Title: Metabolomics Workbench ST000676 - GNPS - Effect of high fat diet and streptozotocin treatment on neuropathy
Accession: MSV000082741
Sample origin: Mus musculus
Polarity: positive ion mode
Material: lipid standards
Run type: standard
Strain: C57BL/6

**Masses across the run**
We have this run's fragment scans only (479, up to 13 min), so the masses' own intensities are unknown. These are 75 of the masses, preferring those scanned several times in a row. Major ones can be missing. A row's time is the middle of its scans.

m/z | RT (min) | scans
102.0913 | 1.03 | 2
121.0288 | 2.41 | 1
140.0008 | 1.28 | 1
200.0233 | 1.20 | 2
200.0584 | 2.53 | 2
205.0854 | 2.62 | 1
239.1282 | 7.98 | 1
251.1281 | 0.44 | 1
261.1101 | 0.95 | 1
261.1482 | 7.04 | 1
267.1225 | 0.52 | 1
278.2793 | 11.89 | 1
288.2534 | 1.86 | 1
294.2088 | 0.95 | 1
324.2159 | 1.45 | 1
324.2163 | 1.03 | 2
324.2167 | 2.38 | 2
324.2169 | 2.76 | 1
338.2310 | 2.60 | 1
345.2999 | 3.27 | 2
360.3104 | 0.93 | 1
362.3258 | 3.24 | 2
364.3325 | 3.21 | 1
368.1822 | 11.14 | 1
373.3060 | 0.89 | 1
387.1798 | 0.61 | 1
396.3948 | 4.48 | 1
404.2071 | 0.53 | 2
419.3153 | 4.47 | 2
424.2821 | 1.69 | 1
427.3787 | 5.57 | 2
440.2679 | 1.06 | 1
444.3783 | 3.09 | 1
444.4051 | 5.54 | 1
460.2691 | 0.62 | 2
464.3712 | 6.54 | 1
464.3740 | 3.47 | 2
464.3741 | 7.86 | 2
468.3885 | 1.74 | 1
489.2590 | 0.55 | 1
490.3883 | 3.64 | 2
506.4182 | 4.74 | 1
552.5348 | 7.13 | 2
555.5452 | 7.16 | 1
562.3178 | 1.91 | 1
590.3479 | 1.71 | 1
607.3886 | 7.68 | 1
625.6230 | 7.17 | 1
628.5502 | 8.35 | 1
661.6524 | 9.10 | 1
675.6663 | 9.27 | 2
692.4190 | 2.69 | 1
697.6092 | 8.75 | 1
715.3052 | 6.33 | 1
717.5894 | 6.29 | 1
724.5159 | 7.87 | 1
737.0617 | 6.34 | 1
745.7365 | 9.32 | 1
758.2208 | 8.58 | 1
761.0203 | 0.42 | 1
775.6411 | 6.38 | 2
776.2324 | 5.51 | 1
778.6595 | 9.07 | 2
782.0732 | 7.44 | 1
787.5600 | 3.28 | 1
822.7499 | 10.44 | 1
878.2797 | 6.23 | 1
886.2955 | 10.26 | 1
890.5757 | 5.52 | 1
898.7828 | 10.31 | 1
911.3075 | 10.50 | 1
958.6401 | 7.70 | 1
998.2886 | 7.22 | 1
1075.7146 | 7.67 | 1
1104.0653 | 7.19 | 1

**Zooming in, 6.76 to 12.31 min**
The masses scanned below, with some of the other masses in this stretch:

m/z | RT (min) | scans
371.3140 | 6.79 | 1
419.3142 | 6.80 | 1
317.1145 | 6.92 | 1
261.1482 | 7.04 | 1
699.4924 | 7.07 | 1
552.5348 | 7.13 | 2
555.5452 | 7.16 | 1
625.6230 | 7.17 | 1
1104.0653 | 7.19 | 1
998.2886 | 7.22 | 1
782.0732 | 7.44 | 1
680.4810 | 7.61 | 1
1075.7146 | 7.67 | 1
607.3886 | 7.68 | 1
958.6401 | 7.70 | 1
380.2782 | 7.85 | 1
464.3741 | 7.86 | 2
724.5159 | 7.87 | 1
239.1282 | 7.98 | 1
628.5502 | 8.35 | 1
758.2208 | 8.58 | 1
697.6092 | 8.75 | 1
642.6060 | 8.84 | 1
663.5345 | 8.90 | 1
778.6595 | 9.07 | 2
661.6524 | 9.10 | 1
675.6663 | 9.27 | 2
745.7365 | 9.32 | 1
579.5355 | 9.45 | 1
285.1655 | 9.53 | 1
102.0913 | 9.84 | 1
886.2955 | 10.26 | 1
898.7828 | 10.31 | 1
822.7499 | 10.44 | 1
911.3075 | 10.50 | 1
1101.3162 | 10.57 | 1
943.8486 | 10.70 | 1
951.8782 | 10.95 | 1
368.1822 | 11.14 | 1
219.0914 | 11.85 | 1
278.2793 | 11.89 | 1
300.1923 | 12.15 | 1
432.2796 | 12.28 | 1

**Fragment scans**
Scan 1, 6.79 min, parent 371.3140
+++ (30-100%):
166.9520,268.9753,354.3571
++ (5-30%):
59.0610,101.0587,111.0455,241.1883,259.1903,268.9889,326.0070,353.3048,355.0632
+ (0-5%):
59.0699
Neutral losses: H2O to 353.3048. Best ion formula, uncertain: C22H43O4+. The call may need more than this one scan.

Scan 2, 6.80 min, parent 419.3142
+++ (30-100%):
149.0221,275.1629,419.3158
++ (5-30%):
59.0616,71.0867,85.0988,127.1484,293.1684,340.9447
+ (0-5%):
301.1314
Peaks explained: 275.1629 C17H23O3+, 149.0221 C8H5O3+, 127.1484 C9H19+, 71.0867 C5H11+. [M+H]+ of C26H42O4; probably Diisononyl phthalate, CC(C)CCCCCCOC(=O)c1ccccc1C(=O)OCCCCCCC(C)C or a near isomer.

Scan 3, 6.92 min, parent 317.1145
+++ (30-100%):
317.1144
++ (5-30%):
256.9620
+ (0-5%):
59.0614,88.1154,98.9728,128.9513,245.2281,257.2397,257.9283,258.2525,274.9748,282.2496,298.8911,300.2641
Best ion formula, uncertain: C16H22KO4+. Another ion of the same compound would help confirm this.

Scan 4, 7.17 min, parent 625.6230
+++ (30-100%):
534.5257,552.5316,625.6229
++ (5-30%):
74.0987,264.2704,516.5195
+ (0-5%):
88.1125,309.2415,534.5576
Fragments with one fitting formula: 88.1125 C5H14N+. Formula candidates: C39H81N2O3+ 0.27.

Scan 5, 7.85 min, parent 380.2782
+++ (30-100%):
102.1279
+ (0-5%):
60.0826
Fragments with one fitting formula: 102.1279 C6H16N+. Formula candidates: C22H38NO4+ 0.38.

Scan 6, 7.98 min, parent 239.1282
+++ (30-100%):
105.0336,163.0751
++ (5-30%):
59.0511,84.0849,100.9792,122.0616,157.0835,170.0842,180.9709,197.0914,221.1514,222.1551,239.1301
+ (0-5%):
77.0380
Formula candidates: C13H19O4+ 0.11.

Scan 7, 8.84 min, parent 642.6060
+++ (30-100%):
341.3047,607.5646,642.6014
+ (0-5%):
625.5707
Fragments: 607.5646 C39H75O4+, 341.3047 C21H41O3+. Fragments are those of a diacylglycerol. Mass fits DG 18:0_18:0, C39H76O5, as [M+NH4]+. Branching and the place of the chain on the backbone are not determined.

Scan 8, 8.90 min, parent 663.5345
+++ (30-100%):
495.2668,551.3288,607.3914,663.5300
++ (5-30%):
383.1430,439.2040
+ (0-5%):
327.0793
Appears at about the same time as scan 7, and together they fit one molecule, C39H76O5, as [M+NH4]+ there and [M+K]+ here. So this ion is probably C39H76KO5+.

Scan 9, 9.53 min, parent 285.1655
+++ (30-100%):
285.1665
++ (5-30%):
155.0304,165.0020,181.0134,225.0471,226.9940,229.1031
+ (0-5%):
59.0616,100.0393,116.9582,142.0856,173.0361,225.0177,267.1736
Neutral losses: C4H8 to 229.1031. Fragments with one fitting formula: 100.0393 C4H6NO2+, 59.0616 C2H7N2+.

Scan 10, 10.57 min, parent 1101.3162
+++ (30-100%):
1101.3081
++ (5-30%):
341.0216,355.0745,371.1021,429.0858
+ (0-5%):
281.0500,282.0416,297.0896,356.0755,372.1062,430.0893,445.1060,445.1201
Likely siloxane background ion.

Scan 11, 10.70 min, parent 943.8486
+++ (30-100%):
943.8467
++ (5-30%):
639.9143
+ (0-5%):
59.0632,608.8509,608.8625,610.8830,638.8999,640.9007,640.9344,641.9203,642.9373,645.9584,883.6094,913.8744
Best ion formula, uncertain: C59H111N2O6+. Another ion of the same compound would help confirm this.

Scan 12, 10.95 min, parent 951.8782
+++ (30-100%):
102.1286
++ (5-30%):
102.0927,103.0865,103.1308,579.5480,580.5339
Fragments with one fitting formula: 103.0865 C4H11N2O+, 102.1286 C6H16N+.

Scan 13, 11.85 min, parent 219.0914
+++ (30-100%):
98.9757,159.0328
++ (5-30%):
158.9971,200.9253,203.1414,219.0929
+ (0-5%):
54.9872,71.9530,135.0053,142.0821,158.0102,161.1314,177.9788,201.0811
Likely metal adduct ion.

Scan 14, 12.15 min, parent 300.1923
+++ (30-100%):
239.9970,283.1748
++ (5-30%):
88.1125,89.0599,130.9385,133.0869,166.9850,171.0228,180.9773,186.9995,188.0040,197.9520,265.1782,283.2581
Fragments with one fitting formula: 89.0599 C4H9O2+, 88.1125 C5H14N+.

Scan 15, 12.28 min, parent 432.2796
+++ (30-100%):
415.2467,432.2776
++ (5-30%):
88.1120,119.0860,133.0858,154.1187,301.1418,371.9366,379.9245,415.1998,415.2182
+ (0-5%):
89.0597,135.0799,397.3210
Fragments with one fitting formula: 119.0860 C9H11+, 89.0597 C4H9O2+, 88.1120 C5H14N+.

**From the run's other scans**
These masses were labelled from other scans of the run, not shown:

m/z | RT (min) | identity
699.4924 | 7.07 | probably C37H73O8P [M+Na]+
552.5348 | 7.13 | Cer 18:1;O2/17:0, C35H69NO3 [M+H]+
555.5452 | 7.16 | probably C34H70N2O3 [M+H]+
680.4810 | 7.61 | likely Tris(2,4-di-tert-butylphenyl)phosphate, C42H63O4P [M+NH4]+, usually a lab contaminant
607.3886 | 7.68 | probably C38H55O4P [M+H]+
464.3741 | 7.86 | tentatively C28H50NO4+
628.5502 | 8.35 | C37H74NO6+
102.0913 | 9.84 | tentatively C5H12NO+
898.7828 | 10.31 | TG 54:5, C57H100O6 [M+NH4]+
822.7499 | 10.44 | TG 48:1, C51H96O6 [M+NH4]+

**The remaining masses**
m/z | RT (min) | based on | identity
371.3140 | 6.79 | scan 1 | tentatively C22H43O4+
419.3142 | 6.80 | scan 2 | likely Diisononyl phthalate or an isomer, C26H42O4 [M+H]+, usually a lab contaminant
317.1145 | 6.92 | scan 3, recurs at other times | tentatively C16H22KO4+ (perhaps background, or a peak's tail)
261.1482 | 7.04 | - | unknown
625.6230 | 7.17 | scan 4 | unknown
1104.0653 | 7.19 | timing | probably [2M+H]+ of the molecule that gives 552.5348 (Cer 18:1;O2/17:0)
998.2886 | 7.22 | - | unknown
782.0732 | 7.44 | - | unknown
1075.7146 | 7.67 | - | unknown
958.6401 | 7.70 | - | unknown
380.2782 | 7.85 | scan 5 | unknown
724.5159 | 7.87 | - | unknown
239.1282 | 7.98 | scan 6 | unknown
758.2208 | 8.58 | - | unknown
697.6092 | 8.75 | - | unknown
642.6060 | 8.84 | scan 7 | DG 18:0_18:0, C39H76O5 [M+NH4]+
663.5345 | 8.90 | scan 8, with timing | probably [M+K]+ of the molecule that gives 642.6060 (DG 18:0_18:0)
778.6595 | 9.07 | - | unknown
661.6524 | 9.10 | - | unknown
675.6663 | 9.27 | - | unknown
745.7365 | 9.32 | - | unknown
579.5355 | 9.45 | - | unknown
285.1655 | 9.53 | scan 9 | unknown
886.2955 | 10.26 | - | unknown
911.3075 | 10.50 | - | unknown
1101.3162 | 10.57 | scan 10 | probably a siloxane background ion
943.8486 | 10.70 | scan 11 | tentatively C59H111N2O6+
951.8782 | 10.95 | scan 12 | unknown
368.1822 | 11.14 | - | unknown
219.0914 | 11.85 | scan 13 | probably a metal adduct ion
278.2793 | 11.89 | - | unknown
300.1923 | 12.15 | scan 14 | unknown
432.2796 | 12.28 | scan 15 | unknown

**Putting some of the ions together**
- At 7.13 min, 2 masses probably come from one molecule, Cer 18:1;O2/17:0 (C35H69NO3): 552.5348 [M+H]+ and 1104.0653 [2M+H]+.
- At 8.84 min, 2 masses probably come from one molecule, DG 18:0_18:0 (C39H76O5): 642.6060 [M+NH4]+ and 663.5345 [M+K]+.